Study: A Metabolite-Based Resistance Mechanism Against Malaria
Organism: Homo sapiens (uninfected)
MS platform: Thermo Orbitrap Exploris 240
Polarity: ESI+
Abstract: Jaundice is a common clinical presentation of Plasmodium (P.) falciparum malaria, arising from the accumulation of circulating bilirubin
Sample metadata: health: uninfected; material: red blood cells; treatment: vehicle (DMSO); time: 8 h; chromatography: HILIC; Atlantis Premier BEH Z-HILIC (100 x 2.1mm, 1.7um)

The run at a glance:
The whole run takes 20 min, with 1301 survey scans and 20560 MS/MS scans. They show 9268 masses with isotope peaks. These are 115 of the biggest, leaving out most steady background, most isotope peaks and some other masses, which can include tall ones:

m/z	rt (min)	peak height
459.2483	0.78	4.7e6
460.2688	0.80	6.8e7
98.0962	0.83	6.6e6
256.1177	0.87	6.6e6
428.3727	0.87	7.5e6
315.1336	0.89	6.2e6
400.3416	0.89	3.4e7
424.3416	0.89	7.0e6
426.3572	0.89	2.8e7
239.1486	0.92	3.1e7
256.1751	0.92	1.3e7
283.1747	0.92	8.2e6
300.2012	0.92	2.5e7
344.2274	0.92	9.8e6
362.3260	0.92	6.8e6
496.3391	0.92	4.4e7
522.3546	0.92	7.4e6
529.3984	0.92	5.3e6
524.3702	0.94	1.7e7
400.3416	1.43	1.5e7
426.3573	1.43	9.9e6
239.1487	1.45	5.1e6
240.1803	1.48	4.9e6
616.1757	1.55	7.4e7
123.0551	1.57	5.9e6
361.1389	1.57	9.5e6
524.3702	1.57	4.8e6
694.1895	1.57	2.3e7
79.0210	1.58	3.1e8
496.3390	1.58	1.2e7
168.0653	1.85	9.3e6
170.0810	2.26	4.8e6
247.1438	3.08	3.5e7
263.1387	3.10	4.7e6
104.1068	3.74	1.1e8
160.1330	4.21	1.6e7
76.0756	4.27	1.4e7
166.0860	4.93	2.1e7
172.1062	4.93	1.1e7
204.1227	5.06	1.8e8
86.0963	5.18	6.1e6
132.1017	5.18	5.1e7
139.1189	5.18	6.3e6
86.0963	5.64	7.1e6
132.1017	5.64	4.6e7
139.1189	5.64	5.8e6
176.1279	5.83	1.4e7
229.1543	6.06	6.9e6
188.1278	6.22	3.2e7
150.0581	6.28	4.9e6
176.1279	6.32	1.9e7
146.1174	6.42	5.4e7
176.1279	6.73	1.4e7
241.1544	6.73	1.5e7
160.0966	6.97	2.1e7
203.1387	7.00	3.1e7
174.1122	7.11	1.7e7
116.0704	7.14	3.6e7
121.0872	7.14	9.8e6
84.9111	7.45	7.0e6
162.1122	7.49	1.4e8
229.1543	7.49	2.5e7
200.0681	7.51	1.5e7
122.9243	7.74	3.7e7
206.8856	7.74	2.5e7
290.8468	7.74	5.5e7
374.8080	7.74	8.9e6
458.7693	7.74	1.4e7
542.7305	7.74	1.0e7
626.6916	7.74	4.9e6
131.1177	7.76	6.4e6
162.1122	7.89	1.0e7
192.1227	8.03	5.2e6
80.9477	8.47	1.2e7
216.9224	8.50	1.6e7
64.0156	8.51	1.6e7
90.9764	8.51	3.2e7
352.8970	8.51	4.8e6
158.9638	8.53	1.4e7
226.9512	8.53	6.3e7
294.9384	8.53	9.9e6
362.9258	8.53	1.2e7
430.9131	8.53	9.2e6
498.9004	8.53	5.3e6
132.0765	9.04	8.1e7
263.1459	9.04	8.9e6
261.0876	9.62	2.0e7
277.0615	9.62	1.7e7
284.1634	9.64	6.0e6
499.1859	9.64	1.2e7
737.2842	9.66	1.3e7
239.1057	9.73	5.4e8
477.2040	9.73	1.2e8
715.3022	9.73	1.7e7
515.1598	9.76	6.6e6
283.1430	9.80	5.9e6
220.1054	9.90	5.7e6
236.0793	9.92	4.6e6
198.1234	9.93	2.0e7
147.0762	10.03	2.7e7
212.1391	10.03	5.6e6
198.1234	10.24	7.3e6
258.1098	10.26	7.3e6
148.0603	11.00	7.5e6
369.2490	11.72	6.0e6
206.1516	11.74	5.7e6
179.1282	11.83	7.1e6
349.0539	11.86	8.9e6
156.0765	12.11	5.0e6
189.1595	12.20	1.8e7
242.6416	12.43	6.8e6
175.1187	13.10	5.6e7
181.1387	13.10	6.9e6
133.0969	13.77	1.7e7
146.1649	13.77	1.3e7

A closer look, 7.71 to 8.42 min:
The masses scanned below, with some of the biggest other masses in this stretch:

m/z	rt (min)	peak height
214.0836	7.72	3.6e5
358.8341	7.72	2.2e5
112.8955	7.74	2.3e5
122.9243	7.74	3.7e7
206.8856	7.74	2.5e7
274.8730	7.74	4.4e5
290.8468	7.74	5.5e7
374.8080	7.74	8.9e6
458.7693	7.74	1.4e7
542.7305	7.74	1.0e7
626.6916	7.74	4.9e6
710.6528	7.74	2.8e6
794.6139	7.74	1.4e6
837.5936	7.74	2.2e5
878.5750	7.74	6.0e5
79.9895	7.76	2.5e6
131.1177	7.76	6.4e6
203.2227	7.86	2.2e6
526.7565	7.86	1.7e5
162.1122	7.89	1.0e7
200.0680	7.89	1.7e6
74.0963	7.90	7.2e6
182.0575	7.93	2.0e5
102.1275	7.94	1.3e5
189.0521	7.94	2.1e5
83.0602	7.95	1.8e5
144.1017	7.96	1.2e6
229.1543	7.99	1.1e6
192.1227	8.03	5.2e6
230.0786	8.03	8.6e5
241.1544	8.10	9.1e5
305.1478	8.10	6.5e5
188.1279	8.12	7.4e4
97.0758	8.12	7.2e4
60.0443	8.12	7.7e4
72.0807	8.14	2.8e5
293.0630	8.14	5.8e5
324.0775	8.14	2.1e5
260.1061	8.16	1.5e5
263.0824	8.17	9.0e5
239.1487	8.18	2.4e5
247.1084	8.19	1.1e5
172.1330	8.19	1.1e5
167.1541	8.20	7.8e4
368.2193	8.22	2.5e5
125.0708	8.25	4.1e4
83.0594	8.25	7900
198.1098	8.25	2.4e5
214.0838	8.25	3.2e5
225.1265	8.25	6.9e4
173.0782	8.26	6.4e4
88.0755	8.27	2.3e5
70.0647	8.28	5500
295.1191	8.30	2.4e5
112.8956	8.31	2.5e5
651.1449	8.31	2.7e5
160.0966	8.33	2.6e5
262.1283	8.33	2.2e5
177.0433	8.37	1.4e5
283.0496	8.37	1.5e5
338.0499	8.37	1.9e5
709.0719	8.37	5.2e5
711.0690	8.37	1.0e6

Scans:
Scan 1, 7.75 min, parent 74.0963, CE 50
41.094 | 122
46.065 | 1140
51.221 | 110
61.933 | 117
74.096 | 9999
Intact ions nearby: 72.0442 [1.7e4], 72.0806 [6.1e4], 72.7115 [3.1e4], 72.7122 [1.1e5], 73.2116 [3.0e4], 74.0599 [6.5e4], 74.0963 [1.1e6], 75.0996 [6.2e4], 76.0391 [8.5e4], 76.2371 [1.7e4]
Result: The ion is C4H12N+. Likely class: Organonitrogen compounds. A better scan would help confirm this.
Assigned peaks:
- 46.065 C2H8N+ (loss of C2H4)
- 74.096 precursor

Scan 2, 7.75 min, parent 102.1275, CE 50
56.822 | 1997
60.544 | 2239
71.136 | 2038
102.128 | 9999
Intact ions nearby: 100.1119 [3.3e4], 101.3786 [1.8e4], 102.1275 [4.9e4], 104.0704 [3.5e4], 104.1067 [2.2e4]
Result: The ion is C6H16N+. A better scan would help confirm this.

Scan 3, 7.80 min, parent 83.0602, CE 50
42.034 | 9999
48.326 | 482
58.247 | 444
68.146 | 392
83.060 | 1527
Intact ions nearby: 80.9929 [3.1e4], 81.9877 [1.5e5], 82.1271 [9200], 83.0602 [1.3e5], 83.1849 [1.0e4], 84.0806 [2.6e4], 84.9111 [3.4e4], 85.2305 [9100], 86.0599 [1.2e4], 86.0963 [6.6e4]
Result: The ion is C4H7N2+. A better scan would help confirm this.
Assigned peaks:
- 42.034 C2H4N+ (loss of C2H3N)
- 83.060 precursor

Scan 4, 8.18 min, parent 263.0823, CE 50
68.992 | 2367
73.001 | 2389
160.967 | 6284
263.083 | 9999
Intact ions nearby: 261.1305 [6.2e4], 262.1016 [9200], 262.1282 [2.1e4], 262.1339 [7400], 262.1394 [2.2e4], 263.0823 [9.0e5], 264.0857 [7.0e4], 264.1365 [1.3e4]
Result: The ion is C8H20KN2O3S+. Likely class: Organic sulfonic acids and derivatives. This ion alone may not settle the call.
Assigned peaks:
- 160.967 C3H6KO3S+
- 263.083 precursor

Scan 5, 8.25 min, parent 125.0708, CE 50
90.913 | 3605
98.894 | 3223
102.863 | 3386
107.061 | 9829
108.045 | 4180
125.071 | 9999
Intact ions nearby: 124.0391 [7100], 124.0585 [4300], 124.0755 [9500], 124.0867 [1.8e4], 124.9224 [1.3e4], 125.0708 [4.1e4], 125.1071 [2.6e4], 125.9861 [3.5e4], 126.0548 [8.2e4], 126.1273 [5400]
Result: [M+H]+ of C6H8N2O; best candidate, uncertain: 2,4-diaminophenol, Nc1ccc(O)c(N)c1. Likely class: Phenols.
Assigned peaks:
- 107.061 C6H7N2+ (loss of H2O)
- 108.045 C6H6NO+ (loss of NH3)
- 125.071 precursor
Possible structures for C6H8N2O [M+H]+ (probability):
- 2,4-diaminophenol, Nc1ccc(O)c(N)c1 (0.65)
- other (0.35)

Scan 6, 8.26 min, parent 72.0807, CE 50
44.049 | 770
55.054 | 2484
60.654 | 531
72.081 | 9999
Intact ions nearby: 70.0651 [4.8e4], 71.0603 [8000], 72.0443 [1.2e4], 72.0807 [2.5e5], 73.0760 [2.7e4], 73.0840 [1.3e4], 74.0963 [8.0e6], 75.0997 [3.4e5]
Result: Likely formula C4H9N ([M+H]+, ion C4H10N+).
Assigned peaks:
- 44.049 C2H6N+ (loss of C2H4)
- 55.054 C4H7+ (loss of NH3)
- 72.081 precursor
Possible structures (probability):
- Pyrrolidine, C1CCNC1 as [M+H]+ (0.22)
- 1-aminobutan-2-ol, CCC(O)CN as [M+H-H2O]+ (0.03)
- other (0.75)

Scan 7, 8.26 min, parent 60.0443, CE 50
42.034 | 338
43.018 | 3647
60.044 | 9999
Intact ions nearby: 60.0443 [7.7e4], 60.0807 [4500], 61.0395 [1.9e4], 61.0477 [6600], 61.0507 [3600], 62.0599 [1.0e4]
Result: The ion is C2H6NO+. Likely class: Carboximidic acids and derivatives.
Assigned peaks:
- 42.034 C2H4N+ (loss of H2O)
- 43.018 C2H3O+ (loss of NH3)
- 60.044 precursor

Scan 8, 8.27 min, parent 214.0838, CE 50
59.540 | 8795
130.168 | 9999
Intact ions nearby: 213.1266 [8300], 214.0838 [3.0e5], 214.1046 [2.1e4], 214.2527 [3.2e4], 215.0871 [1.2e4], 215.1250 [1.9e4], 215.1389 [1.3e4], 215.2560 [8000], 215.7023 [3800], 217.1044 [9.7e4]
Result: The ion is C8H17KNO3+. This ion alone may not settle the call.

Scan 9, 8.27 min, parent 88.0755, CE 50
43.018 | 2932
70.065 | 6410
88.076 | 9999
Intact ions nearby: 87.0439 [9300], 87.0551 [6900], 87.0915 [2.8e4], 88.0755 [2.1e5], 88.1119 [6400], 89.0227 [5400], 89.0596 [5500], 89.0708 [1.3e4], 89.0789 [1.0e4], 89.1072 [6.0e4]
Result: Likely formula C4H9NO ([M+H]+, ion C4H10NO+).
Assigned peaks:
- 43.018 C2H3O+ (loss of C2H7N)
- 70.065 C4H8N+ (loss of H2O)
- 88.076 precursor
Possible structures for C4H9NO [M+H]+ (probability):
- Dimethylacetamide, CC(=O)N(C)C (0.24)
- 3-aminobutan-2-one, CC(=O)C(C)N (0.07)
- pyrrolidin-3-ol, OC1CCNC1 (0.04)
- 2-(1-Aziridinyl)ethanol, OCCN1CC1 (0.03)
- other (0.62)

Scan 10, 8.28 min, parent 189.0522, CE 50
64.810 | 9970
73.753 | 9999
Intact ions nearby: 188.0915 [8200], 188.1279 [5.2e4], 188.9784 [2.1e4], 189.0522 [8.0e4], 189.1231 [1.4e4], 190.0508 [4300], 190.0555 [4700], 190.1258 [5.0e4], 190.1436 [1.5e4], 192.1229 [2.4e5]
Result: Tentative composition C6H14KO4+. This ion alone may not settle the call. Much of the strong signal is not assigned to this ion.

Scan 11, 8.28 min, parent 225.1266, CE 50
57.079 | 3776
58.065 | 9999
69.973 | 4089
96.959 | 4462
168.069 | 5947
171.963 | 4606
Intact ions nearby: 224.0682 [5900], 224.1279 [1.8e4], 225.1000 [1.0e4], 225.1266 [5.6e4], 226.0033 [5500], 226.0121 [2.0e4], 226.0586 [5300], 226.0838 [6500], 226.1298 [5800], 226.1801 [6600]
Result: The ion is C8H21N2O3S+. A better scan would help confirm this. Much of the strong signal is not assigned to this ion.

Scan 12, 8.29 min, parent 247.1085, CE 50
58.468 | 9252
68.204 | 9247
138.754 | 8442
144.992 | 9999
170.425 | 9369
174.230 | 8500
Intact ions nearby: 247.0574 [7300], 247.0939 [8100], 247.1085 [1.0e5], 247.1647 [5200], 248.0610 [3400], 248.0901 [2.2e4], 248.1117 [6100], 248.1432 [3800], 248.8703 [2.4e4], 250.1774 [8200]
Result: Elutes with scan 11, and the two masses fit one molecule, C8H20N2O3S, as [M+H]+ there and [M+Na]+ here. That would make the ion C8H20N2NaO3S+.

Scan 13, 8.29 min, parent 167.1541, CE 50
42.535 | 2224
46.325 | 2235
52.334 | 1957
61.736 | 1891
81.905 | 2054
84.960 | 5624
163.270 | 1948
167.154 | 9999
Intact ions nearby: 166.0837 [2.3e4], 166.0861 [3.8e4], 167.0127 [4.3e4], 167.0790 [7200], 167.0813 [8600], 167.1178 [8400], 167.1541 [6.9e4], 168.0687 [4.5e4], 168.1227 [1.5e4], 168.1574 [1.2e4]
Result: The ion is C10H19N2+. This ion alone may not settle the call. Much of the strong signal is not assigned to this ion.

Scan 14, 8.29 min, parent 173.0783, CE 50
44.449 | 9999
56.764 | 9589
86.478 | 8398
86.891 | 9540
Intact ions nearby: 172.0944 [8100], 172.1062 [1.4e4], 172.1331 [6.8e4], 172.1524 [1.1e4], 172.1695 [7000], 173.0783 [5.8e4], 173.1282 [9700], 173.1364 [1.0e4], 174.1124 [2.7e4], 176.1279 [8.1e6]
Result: The ion is C6H14NaO4+. This ion alone may not settle the call. Much of the strong signal is not assigned to this ion.

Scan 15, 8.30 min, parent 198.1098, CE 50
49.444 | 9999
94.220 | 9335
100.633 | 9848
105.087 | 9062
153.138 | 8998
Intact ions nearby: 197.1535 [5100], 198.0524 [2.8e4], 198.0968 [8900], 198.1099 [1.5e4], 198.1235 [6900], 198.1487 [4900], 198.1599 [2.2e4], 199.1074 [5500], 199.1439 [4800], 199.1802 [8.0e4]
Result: The ion is C8H17NNaO3+. This ion alone may not settle the call. Much of the strong signal is not assigned to this ion. The spectrum may be mixed.

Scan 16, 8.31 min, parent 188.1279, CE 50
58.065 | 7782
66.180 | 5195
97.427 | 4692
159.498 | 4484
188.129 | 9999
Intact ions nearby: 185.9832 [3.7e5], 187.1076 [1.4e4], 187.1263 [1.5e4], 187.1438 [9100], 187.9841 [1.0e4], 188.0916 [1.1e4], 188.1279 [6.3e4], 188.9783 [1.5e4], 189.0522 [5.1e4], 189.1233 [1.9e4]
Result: The ion is C9H18NO3+. A better scan would help confirm this.

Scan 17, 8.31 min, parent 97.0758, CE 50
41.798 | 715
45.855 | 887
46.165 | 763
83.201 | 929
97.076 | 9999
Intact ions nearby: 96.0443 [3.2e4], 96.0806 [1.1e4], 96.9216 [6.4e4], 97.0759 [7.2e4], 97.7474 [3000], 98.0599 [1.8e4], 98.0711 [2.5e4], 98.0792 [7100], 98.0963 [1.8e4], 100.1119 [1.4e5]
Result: The ion is C5H9N2+. A better scan would help confirm this.

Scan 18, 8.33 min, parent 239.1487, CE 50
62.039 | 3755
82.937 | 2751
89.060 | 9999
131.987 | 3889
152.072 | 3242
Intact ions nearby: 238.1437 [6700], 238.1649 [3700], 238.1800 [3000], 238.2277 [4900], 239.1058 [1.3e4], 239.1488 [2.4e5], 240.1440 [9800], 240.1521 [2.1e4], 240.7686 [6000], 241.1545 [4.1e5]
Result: Tentative composition C10H23O6+. Much of the strong signal is not assigned to this ion.

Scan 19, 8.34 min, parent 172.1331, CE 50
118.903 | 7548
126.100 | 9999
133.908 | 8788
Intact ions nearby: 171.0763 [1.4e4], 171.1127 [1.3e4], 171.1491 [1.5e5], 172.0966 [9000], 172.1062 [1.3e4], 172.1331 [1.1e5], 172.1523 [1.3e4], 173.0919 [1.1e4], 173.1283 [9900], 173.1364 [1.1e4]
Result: Tentative composition C9H18NO2+. Much of the strong signal is not assigned to this ion.

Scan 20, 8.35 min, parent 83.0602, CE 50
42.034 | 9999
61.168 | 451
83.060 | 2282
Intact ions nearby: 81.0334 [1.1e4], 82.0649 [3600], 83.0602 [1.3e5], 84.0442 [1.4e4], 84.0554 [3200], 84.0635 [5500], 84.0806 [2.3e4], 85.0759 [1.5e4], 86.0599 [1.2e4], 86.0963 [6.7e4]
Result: The ion is C4H7N2+. A better scan would help confirm this.
Assigned peaks:
- 42.034 C2H4N+ (loss of C2H3N)
- 83.060 precursor

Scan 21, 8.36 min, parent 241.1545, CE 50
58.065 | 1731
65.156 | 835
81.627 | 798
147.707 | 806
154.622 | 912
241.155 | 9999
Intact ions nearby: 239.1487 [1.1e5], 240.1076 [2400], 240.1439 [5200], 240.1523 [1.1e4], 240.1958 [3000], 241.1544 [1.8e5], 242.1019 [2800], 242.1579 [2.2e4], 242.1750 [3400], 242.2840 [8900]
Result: The ion is C12H21N2O3+. A better scan would help confirm this.

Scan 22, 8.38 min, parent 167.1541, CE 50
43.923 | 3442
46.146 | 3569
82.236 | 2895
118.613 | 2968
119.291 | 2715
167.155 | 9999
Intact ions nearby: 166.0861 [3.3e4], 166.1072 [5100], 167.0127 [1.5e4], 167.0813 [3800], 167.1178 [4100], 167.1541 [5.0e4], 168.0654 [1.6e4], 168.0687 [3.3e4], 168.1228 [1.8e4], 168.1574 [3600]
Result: Tentative composition C10H19N2+. This ion alone may not settle the call. Much of the strong signal is not assigned to this ion.

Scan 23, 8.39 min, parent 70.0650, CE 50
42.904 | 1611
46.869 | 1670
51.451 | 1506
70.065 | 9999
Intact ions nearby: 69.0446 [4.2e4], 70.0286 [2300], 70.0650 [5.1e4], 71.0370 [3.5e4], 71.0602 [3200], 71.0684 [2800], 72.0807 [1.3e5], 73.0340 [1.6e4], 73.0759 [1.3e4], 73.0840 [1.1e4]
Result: The ion is C4H8N+. May be an in-source fragment.

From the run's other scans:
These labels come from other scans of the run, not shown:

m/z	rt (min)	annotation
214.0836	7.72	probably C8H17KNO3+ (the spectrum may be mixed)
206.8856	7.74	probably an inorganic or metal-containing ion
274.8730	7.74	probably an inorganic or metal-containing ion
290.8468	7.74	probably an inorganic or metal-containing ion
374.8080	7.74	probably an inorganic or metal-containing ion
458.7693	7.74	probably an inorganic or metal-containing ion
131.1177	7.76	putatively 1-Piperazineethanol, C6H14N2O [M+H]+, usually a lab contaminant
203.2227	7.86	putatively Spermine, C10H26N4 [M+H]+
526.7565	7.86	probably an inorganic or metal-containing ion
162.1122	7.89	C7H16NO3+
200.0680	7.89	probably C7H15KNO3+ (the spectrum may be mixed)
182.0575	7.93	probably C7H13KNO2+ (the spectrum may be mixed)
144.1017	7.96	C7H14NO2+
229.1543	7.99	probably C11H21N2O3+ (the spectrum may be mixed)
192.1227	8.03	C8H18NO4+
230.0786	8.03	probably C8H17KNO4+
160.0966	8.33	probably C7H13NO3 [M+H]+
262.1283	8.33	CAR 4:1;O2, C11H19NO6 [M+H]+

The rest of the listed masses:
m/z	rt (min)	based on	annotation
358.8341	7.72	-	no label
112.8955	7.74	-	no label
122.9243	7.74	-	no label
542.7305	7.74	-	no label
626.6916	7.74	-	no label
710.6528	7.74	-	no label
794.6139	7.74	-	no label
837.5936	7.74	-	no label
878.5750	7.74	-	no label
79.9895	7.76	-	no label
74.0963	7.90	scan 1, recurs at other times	probably C4H12N+ (perhaps background, or a peak's tail)
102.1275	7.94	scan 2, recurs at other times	probably C6H16N+ (perhaps background, or a peak's tail)
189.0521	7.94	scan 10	tentatively C6H14KO4+ (the spectrum may be mixed)
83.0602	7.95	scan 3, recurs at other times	probably C4H7N2+ (perhaps background, or a peak's tail)
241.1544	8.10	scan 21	probably C12H21N2O3+
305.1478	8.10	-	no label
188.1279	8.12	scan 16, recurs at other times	probably C9H18NO3+ (perhaps background, or a peak's tail)
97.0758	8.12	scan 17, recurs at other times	probably C5H9N2+ (perhaps background, or a peak's tail)
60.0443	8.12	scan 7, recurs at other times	C2H6NO+ (perhaps background, or a peak's tail)
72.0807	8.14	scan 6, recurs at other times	probably C4H9N [M+H]+ (perhaps background, or a peak's tail)
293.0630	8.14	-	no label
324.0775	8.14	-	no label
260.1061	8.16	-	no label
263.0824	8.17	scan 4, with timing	probably [M+K]+ of the molecule that gives 225.1265 (C8H20N2O3S)
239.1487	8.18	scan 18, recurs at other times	tentatively C10H23O6+ (the spectrum may be mixed) (perhaps background, or a peak's tail)
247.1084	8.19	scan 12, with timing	probably [M+Na]+ of the molecule that gives 225.1265 (C8H20N2O3S)
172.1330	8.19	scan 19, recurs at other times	tentatively C9H18NO2+ (the spectrum may be mixed) (perhaps background, or a peak's tail)
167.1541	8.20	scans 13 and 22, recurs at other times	probably C10H19N2+ (the spectrum may be mixed) (perhaps background, or a peak's tail)
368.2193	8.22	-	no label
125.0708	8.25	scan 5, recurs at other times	tentatively 2,4-diaminophenol, C6H8N2O [M+H]+ (perhaps background, or a peak's tail)
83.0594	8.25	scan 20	probably C4H7N2+
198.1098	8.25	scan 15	probably C8H17NNaO3+ (the spectrum may be mixed)
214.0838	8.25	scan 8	probably C8H17KNO3+
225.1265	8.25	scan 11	probably C8H21N2O3S+ (the spectrum may be mixed), which with 247.1084 and 263.0824 fits [M+H]+ of C8H20N2O3S
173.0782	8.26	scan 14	probably C6H14NaO4+ (the spectrum may be mixed)
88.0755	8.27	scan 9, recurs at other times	probably C4H9NO [M+H]+ (perhaps background, or a peak's tail)
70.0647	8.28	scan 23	probably C4H8N+
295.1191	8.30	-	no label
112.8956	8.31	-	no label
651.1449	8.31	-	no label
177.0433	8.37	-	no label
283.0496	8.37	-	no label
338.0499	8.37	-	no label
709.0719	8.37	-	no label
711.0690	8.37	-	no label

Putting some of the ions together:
- At 8.25 min, 3 masses probably come from one molecule, C8H20N2O3S: 225.1265 [M+H]+, 247.1084 [M+Na]+ and 263.0824 [M+K]+.